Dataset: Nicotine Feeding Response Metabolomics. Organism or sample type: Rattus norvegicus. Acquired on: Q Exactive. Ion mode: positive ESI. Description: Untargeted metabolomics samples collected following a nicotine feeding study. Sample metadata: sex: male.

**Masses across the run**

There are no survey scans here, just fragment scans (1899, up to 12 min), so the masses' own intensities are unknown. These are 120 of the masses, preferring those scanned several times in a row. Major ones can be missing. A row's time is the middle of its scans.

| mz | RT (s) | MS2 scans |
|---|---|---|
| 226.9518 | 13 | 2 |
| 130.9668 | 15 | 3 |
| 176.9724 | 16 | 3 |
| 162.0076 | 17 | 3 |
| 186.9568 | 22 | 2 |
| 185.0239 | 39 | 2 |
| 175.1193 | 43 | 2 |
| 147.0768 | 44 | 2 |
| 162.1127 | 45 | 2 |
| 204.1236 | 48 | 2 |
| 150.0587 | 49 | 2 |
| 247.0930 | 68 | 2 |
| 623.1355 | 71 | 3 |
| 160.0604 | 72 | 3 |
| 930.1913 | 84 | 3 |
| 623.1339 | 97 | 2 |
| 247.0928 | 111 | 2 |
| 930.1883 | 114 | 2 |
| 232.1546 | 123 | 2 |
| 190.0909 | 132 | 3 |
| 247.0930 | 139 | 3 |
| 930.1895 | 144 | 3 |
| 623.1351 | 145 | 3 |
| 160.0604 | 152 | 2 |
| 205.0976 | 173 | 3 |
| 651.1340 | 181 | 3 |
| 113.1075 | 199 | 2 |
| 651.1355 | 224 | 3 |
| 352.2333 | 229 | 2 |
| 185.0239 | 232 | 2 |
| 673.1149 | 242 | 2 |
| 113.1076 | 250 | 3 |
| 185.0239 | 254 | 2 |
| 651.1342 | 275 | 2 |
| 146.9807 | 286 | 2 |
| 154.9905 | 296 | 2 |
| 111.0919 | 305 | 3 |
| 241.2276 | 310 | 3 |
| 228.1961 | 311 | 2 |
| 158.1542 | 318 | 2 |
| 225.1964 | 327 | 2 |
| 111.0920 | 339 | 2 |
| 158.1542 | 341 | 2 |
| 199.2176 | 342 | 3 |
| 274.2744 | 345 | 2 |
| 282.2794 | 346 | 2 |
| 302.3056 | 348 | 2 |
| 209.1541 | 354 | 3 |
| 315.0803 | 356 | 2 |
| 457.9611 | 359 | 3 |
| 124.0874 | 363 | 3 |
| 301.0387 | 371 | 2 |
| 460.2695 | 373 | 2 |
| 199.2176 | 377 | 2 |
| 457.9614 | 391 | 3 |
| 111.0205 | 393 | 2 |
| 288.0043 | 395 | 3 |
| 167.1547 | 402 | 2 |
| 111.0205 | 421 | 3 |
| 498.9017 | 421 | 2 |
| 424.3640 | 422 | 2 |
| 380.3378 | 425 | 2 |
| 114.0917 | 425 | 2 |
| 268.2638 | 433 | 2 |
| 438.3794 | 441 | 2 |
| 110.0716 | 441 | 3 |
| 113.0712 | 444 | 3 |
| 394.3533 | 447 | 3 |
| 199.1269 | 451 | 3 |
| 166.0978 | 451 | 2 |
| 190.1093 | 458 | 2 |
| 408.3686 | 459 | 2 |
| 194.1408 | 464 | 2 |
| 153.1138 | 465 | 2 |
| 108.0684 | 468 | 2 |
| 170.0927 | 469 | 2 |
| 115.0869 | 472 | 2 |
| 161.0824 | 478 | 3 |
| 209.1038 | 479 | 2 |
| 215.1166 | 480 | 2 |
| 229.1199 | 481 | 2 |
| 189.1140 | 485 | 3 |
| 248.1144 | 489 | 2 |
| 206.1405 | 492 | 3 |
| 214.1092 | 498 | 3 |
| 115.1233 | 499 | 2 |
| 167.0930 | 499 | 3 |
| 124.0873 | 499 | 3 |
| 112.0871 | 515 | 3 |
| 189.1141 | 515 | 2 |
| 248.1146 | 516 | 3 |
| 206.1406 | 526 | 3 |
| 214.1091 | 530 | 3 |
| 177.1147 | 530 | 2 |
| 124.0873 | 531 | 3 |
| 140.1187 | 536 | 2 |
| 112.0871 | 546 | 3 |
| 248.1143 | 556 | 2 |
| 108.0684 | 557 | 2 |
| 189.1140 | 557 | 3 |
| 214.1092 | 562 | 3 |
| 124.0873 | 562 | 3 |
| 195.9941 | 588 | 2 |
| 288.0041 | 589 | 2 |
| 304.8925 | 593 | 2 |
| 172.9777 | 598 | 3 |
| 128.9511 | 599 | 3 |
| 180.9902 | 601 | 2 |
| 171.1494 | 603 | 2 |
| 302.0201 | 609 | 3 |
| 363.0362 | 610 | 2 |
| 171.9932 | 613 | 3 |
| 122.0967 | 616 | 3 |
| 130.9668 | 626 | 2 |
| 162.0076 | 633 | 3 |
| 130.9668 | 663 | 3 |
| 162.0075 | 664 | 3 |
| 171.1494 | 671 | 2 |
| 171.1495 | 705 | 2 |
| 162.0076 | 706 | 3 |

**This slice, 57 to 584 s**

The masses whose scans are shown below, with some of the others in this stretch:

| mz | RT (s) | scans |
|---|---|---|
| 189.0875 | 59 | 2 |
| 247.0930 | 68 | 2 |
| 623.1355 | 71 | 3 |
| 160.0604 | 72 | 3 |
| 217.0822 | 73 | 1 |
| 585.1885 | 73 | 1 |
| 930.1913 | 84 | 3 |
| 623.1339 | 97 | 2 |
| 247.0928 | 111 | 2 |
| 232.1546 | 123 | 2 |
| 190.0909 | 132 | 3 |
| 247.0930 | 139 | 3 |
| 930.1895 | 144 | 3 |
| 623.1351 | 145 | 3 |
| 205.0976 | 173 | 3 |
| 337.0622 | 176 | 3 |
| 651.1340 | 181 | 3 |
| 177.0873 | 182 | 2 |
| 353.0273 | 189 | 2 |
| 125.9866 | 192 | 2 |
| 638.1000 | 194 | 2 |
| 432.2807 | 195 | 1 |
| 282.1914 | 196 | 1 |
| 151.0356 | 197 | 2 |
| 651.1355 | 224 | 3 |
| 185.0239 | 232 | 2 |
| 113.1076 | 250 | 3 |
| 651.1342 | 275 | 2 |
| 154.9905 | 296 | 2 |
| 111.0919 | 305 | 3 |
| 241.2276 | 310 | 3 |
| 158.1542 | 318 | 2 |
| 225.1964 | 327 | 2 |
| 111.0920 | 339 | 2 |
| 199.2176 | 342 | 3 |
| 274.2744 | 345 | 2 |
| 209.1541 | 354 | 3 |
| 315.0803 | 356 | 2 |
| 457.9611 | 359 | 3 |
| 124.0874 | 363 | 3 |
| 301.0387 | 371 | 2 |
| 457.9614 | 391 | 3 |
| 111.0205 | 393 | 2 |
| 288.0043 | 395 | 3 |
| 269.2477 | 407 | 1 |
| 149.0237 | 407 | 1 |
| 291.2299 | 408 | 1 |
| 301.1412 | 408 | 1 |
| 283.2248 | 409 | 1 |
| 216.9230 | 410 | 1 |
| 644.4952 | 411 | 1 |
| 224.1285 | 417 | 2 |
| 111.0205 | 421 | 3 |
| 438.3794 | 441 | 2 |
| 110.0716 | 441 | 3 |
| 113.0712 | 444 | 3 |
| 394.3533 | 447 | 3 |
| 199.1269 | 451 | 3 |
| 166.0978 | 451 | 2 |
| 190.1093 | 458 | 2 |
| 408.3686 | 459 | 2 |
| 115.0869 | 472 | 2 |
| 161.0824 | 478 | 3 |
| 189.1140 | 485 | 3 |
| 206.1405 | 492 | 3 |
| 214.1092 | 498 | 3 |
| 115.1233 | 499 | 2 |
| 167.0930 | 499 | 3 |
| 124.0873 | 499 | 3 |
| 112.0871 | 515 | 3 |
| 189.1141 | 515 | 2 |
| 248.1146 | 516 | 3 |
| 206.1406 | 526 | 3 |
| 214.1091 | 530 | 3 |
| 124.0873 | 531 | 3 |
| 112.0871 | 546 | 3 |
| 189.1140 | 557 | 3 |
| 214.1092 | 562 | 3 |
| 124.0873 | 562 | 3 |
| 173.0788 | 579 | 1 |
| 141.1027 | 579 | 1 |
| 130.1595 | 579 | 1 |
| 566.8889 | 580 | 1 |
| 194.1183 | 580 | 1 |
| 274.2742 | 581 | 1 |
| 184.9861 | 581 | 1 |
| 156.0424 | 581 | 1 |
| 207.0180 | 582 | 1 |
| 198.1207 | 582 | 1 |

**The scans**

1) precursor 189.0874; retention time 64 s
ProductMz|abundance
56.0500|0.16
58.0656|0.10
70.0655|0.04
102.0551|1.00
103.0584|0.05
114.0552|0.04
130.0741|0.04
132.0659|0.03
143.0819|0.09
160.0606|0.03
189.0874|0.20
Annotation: Ion formula C7H13N2O4+; adduct and structure open. Possibly formed in the source. (p = 1.00).
Peak assignments:
- 56.0500 = C3H6N+
- 58.0656 = C3H8N+
- 102.0551 = C4H8NO2+ (loss of C3H5NO2)
- 143.0819 = C6H11N2O2+ (loss of CH2O2)
- 189.0874 = precursor

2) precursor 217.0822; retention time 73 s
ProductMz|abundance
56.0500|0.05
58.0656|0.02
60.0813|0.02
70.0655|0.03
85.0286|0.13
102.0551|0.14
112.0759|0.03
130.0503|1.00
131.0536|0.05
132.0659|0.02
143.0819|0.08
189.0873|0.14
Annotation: Ion formula probably C8H13N2O5+. (p = 0.84). Class: Carboxylic acids and derivatives.
Peak assignments:
- 56.0500 = C3H6N+
- 85.0286 = C4H5O2+
- 102.0551 = C4H8NO2+
- 130.0503 = C5H8NO3+ (loss of C3H5NO2)
- 143.0819 = C6H11N2O2+ (loss of C2H2O3)
- 189.0873 = C7H13N2O4+ (loss of CO)

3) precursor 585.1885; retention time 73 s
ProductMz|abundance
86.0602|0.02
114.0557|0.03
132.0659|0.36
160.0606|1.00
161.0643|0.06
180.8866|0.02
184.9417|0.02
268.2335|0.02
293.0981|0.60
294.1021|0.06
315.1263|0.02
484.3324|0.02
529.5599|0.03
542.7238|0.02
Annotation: Ion formula C20H33N4O16+; adduct and structure open. (p = 0.99).
Peak assignments:
- 132.0659 = C5H10NO3+
- 160.0606 = C6H10NO4+
- 293.0981 = C10H17N2O8+

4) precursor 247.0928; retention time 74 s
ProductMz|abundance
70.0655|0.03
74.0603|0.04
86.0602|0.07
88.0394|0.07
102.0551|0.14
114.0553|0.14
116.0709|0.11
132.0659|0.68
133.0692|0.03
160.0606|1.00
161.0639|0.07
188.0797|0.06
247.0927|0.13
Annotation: Ion formula C9H15N2O6+; adduct and structure open. (p = 1.00). Class: Carboxylic acids and derivatives.
Chance of each structure:
- O=C(O)CN(CO)CCN(CC(=O)O)CC(=O)O as [M+H-H2O]+: 0.17
- C=[N+](CCN(CC(=O)O)CC(=O)O)CC(=O)O as [M]+: 0.06
- something else: 0.77
Peak assignments:
- 86.0602 = C4H8NO+
- 88.0394 = C3H6NO2+
- 102.0551 = C4H8NO2+
- 114.0553 = C5H8NO2+
- 116.0709 = C5H10NO2+
- 132.0659 = C5H10NO3+
- 160.0606 = C6H10NO4+ (loss of C3H5NO2)
- 247.0927 = precursor

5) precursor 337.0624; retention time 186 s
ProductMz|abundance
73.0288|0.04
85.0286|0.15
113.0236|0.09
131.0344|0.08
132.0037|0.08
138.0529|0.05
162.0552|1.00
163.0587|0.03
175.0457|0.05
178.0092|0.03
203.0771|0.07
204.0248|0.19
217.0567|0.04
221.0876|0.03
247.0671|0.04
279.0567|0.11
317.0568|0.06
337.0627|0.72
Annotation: Small ions: 131.0344 C5H7O4+, 113.0236 C5H5O3+, 85.0286 C4H5O2+.

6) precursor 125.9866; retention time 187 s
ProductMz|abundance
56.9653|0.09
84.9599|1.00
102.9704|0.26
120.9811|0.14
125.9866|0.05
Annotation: Likely calcium adduct ion: CaC3H4NO2+. (p = 0.65)

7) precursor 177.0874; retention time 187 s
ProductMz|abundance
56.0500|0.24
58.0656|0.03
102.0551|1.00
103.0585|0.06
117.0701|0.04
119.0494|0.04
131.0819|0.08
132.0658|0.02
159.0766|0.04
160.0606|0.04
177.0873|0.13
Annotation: Likely Ethylenediaminediacetic acid, O=C(O)CNCCNCC(=O)O (C6H12N2O4, [M+H]+). (p = 0.72).
Chance of each structure for C6H12N2O4 [M+H]+:
- Ethylenediaminediacetic acid, O=C(O)CNCCNCC(=O)O: 0.72
- 2-[2-aminoethyl(carboxymethyl)amino]acetic acid, NCCN(CC(=O)O)CC(=O)O: 0.11
- something else: 0.17
Peak assignments:
- 56.0500 = C3H6N+
- 102.0551 = C4H8NO2+ (*CCNCC(=O)O)
- 131.0819 = C5H11N2O2+ (loss of CH2O2)
- 159.0766 = C6H11N2O3+ (loss of H2O)
- 160.0606 = C6H10NO4+ (loss of NH3)
- 177.0873 = precursor

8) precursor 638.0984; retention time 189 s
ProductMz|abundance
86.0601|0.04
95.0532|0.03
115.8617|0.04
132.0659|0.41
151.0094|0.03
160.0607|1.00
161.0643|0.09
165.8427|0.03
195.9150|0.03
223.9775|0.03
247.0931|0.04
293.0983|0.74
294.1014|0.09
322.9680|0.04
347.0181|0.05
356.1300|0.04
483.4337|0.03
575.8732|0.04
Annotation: Small ions: 160.0607 C6H10NO4+, 132.0659 C5H10NO3+.

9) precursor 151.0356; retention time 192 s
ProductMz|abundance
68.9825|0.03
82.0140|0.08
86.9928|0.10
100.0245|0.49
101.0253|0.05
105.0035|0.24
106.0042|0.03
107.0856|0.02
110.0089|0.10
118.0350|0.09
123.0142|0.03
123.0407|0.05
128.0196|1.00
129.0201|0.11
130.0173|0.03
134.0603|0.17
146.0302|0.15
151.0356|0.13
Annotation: Likely magnesium adduct ion: MgC5H7N2O2+. (p = 0.79)

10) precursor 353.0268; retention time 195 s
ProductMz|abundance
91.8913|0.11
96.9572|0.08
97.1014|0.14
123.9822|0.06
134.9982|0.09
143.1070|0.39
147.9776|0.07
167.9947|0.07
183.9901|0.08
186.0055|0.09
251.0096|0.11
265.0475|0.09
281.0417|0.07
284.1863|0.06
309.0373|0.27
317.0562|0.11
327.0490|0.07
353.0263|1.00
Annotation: Losses from the precursor: CO2 to 309.0373. Small ions: 143.1070 C8H15O2+, 97.1014 C7H13+.

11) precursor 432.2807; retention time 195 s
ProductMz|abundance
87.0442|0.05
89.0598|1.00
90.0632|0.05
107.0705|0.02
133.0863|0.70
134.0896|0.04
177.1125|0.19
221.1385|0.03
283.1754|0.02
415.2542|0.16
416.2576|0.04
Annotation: Likely Nonaethylene glycol, OCCOCCOCCOCCOCCOCCOCCOCCOCCO (C18H38O10, [M+NH4]+). (p = 0.88).
Chance of each structure for C18H38O10 [M+NH4]+:
- Nonaethylene glycol, OCCOCCOCCOCCOCCOCCOCCOCCOCCO: 0.88
- something else: 0.12
Peak assignments:
- 87.0442 = C4H7O2+
- 89.0598 = C4H9O2+ (*CCOCCO)
- 133.0863 = C6H13O3+ (*CCOCCOCCO)
- 177.1125 = C8H17O4+ (*CCOCCOCCOCCO)
- 415.2542 = C18H39O10+ (loss of NH3)

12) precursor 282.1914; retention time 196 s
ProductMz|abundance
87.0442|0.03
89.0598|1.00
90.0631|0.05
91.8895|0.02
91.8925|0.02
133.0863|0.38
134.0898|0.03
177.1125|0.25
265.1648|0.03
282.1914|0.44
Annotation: Likely 18-Crown-6, C1COCCOCCOCCOCCOCCO1 (C12H24O6, [M+NH4]+). (p = 0.79).
Chance of each structure for C12H24O6 [M+NH4]+:
- 18-Crown-6, C1COCCOCCOCCOCCOCCO1: 0.79
- something else: 0.21
Peak assignments:
- 89.0598 = C4H9O2+
- 133.0863 = C6H13O3+
- 177.1125 = C8H17O4+
- 282.1914 = precursor

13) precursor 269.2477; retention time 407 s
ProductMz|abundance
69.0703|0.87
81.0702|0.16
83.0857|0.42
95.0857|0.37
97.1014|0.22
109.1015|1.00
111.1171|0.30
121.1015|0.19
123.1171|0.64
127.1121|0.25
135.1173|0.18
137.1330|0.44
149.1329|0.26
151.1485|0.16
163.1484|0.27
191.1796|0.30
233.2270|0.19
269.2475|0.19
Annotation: Ion C17H33O2+, likely [M+H]+ of C17H32O2; structure open. (p = 0.85).
Chance of each structure for C17H32O2 [M+H]+:
- CC(O)CC1C(C)(O)CCC2C(C)(C)CCCC21C: 0.16
- something else: 0.84
Peak assignments:
- 69.0703 = C5H9+
- 81.0702 = C6H9+
- 83.0857 = C6H11+
- 95.0857 = C7H11+
- 97.1014 = C7H13+
- 109.1015 = C8H13+
- 111.1171 = C8H15+
- 121.1015 = C9H13+
- 123.1171 = C9H15+
- 127.1121 = C8H15O+
- 135.1173 = C10H15+
- 137.1330 = C10H17+
- 151.1485 = C11H19+
- 191.1796 = C14H23+
- 233.2270 = C17H29+ (loss of 2 H2O)
- 269.2475 = precursor

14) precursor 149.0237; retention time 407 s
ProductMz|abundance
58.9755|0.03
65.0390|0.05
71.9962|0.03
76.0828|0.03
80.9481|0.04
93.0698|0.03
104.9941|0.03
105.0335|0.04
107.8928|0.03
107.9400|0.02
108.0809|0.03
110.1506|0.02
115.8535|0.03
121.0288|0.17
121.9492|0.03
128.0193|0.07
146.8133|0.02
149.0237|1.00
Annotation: Ion formula C8H5O3+; adduct and structure open.

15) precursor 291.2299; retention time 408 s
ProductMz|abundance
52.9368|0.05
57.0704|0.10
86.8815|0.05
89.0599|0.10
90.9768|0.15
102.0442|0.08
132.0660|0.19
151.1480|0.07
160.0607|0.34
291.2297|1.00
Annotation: Appears at about the same time as scan 13, and together they fit one molecule, C17H32O2, as [M+H]+ there and [M+Na]+ here. That would make the ion C17H32NaO2+.

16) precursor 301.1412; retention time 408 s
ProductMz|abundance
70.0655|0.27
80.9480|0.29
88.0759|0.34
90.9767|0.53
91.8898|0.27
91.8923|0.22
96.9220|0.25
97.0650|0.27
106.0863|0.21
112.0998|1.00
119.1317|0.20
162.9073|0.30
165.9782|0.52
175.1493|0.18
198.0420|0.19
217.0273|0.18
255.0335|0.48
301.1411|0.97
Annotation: Small ions: 106.0863 C4H12NO2+, 97.0650 C6H9O+, 88.0759 C4H10NO+, 70.0655 C4H8N+. Often a marker: 70.0655 (proline immonium); isomers are possible.

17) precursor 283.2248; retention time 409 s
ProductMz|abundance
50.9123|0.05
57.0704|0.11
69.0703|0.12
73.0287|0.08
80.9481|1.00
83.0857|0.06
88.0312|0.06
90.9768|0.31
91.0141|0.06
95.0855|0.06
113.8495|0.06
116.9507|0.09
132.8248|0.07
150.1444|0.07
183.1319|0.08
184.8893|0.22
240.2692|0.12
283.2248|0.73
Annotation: Likely inorganic or metal-containing ion. A better scan would help confirm this. (p = 0.78)

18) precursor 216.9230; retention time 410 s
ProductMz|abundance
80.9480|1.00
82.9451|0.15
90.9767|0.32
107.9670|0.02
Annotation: Likely salt cluster ion: C2O2ClF3Na3+. (p = 0.97)

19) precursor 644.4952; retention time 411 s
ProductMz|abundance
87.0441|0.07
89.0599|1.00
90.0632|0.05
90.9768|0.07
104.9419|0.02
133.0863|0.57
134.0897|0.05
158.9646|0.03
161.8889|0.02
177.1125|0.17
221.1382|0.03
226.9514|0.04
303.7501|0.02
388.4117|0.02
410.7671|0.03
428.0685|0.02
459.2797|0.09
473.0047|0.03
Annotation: Ion C32H70NO11+, likely [M+NH4]+ of C32H66O11; structure open. (p = 0.88).
Chance of each structure for C32H66O11 [M+NH4]+:
- CCCCCCCCCCCCOCCOCCOCCOCCOCCOCCOCCOCCOCCOCCO: 0.37
- CC(C)CC(C)CC(CC(C)C)OCCOCCOCCOCCOCCOCCOCCOCCOCCOCCO: 0.06
- CCCCCCCCCCC(C)OCCOCCOCCOCCOCCOCCOCCOCCOCCOCCO (in silico): 0.04
- something else: 0.53
Peak assignments:
- 87.0441 = C4H7O2+
- 89.0599 = C4H9O2+
- 133.0863 = C6H13O3+
- 177.1125 = C8H17O4+
- 459.2797 = C20H43O11+

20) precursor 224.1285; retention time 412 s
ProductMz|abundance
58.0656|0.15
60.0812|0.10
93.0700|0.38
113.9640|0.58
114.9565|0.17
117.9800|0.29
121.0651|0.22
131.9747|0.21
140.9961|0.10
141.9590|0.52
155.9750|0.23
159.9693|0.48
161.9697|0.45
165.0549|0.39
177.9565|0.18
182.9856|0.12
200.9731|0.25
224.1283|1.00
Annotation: Ion formula probably C12H18NO3+. The call may need more than this one scan. Some main peaks are unassigned, so the spectrum may be mixed.

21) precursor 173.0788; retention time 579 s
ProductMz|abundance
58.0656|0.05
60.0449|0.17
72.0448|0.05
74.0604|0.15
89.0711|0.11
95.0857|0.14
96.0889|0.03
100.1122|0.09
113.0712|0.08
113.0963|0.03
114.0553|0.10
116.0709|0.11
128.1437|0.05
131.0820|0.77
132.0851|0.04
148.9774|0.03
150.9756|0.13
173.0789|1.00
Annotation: Ion formula probably C6H14NaO4+. The call may need more than this one scan. Some main peaks are unassigned, so the spectrum may be mixed.

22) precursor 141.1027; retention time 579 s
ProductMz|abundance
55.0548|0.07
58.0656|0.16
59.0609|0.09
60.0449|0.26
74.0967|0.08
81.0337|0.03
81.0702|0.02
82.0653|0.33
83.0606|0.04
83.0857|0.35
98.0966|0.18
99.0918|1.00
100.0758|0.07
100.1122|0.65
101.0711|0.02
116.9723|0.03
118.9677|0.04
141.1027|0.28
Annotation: Ion C7H13N2O+, likely [M+H]+ of C7H12N2O; structure open. (p = 0.83).
Peak assignments:
- 55.0548 = C4H7+ (loss of C3H6N2O)
- 58.0656 = C3H8N+ (loss of C4H5NO)
- 59.0609 = C2H7N2+ (loss of C5H6O)
- 60.0449 = C2H6NO+ (loss of C5H7N)
- 74.0967 = C4H12N+ (loss of C3HNO)
- 82.0653 = C5H8N+ (loss of C2H5NO)
- 83.0857 = C6H11+ (loss of CH2N2O)
- 98.0966 = C6H12N+ (loss of HNCO)
- 99.0918 = C5H11N2+ (loss of C2H2O)
- 100.0758 = C5H10NO+ (loss of C2H3N)
- 141.1027 = precursor

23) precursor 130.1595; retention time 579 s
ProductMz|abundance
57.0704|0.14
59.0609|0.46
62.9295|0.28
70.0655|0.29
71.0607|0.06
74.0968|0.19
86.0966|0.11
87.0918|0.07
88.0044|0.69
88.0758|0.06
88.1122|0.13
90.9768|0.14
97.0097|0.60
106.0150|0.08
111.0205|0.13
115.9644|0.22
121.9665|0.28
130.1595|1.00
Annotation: Ion formula C8H20N+; adduct and structure open. Some main peaks are unassigned, so the spectrum may be mixed.

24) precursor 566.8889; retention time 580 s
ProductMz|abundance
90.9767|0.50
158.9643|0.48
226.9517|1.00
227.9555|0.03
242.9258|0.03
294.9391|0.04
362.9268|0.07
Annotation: Likely salt cluster ion. (p = 0.80)

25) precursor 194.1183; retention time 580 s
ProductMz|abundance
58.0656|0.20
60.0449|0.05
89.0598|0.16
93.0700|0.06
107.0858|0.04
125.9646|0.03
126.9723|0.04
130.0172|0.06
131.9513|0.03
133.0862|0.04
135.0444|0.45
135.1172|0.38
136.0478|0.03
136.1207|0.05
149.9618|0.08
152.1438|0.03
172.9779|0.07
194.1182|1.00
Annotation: Ion formula probably C11H16NO2+. (p = 0.80).
Peak assignments:
- 58.0656 = C3H8N+
- 60.0449 = C2H6NO+
- 93.0700 = C7H9+
- 107.0858 = C8H11+ (loss of C3H5NO2)
- 135.0444 = C8H7O2+ (loss of C3H9N)
- 135.1172 = C10H15+ (loss of CHNO2)
- 194.1182 = precursor

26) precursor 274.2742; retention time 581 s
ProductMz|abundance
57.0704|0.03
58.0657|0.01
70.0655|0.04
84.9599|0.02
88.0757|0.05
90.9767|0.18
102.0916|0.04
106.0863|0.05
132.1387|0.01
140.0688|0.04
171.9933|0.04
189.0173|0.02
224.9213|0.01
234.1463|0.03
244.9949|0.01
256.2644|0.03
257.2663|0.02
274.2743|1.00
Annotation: Ion formula C16H36NO2+; adduct and structure open.

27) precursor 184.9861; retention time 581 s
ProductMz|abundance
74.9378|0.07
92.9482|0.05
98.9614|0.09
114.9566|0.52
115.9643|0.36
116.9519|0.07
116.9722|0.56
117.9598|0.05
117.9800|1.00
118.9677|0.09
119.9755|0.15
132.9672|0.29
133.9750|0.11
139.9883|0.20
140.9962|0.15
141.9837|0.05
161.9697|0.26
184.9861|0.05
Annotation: Likely inorganic or metal-containing ion. (p = 0.80)

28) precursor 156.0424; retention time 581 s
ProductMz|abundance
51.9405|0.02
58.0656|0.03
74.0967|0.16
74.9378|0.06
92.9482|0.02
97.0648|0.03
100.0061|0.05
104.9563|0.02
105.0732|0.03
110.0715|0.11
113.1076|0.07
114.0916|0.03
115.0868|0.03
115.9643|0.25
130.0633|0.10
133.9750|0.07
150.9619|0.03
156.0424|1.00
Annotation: Likely inorganic or metal-containing ion. A better scan would help confirm this. (p = 0.78)

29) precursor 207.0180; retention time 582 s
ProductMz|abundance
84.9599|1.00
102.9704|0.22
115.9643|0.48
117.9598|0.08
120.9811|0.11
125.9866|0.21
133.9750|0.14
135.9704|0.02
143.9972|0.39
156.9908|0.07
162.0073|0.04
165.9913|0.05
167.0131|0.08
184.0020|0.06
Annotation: Likely inorganic or metal-containing ion. (p = 0.80)

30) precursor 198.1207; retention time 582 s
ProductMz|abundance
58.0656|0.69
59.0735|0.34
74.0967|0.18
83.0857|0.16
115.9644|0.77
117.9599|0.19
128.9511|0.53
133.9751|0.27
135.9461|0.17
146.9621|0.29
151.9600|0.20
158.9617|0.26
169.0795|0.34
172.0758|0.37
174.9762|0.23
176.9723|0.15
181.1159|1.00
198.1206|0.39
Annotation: Small ions: 74.0967 C4H12N+, 58.0656 C3H8N+.

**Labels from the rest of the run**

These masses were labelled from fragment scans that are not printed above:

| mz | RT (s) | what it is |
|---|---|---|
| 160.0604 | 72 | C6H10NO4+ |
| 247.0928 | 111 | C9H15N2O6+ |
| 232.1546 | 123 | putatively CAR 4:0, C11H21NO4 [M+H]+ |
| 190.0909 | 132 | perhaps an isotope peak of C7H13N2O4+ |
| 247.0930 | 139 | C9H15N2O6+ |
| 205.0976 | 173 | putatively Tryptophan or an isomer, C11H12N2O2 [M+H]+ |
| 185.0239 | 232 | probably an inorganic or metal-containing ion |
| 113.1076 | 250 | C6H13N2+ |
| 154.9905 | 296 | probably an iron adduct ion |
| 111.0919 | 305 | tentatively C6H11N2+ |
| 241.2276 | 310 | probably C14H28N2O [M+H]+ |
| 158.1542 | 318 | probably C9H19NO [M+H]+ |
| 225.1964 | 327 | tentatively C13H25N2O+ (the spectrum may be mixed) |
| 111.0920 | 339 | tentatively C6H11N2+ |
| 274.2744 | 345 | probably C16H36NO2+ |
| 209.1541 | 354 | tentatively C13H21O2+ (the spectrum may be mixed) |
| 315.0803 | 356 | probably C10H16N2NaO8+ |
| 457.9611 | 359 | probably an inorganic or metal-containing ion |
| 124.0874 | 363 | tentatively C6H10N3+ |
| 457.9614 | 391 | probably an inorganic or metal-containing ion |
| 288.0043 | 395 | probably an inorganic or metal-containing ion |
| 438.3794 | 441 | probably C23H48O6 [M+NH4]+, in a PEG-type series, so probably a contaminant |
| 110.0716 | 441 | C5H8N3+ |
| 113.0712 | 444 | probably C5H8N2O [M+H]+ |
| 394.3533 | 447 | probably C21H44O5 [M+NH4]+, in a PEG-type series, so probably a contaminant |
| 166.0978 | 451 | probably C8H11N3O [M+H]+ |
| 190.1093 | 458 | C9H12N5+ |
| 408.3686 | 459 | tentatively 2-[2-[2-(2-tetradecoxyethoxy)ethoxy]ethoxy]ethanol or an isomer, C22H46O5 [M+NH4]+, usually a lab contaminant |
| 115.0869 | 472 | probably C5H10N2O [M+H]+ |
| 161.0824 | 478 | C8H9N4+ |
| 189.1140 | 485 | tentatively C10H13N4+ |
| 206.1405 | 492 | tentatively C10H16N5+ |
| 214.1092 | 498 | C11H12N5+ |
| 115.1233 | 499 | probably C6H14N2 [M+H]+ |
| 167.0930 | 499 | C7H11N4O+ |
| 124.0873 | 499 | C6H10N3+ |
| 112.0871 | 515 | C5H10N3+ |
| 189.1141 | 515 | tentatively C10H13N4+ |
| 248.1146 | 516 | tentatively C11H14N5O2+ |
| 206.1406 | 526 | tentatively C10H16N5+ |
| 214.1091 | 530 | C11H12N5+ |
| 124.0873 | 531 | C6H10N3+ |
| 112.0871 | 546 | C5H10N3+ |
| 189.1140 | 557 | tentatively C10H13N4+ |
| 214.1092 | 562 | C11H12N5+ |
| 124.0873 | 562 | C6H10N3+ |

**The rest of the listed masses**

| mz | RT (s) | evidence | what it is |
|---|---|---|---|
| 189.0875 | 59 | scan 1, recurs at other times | C7H13N2O4+ (perhaps background, or a peak's tail) |
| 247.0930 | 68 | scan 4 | C9H15N2O6+ |
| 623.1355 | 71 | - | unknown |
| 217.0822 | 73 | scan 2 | tentatively C8H13N2O5+ |
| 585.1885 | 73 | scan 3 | C20H33N4O16+ |
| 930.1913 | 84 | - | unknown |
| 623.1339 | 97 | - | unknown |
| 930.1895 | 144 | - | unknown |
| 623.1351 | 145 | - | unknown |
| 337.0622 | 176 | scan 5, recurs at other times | unknown (perhaps background, or a peak's tail) |
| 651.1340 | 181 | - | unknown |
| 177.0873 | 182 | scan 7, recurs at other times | likely Ethylenediaminediacetic acid, C6H12N2O4 [M+H]+ (perhaps background, or a peak's tail) |
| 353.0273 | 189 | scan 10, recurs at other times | unknown (perhaps background, or a peak's tail) |
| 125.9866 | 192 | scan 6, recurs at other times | probably a calcium adduct ion (perhaps background, or a peak's tail) |
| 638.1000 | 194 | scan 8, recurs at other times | unknown (perhaps background, or a peak's tail) |
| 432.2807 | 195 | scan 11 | likely Nonaethylene glycol, C18H38O10 [M+NH4]+, usually a lab contaminant |
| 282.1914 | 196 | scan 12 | likely 18-Crown-6, C12H24O6 [M+NH4]+, usually a lab contaminant |
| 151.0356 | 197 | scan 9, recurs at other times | probably a magnesium adduct ion (perhaps background, or a peak's tail) |
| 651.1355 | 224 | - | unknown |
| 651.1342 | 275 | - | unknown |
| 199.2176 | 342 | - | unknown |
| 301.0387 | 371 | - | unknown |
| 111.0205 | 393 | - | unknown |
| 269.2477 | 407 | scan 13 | probably C17H32O2 [M+H]+ |
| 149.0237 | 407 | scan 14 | probably C8H5O3+ |
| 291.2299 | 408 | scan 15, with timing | probably [M+Na]+ of the molecule that gives 269.2477 (C17H32O2) |
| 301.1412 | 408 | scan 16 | unknown |
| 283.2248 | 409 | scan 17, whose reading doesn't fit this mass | unknown |
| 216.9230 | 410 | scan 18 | probably a salt cluster ion |
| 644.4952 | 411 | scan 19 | probably C32H66O11 [M+NH4]+, in a PEG-type series, so probably a contaminant |
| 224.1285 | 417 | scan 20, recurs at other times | tentatively C12H18NO3+ (the spectrum may be mixed) (perhaps background, or a peak's tail) |
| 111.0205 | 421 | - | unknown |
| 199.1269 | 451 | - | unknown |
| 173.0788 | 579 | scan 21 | tentatively C6H14NaO4+ (the spectrum may be mixed) |
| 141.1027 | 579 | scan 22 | probably C7H12N2O [M+H]+ |
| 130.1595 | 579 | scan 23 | probably C8H20N+ (the spectrum may be mixed) |
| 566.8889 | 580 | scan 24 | probably a salt cluster ion |
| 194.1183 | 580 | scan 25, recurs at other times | tentatively C11H16NO2+ (perhaps background, or a peak's tail) |
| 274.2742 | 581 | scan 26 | probably C16H36NO2+ |
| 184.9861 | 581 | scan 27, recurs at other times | probably an inorganic or metal-containing ion (perhaps background, or a peak's tail) |
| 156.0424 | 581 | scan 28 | probably an inorganic or metal-containing ion |
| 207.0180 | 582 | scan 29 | probably an inorganic or metal-containing ion |
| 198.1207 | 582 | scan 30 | unknown |

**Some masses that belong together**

- At 407 s, 2 masses probably come from one molecule, C17H32O2: 269.2477 [M+H]+ and 291.2299 [M+Na]+.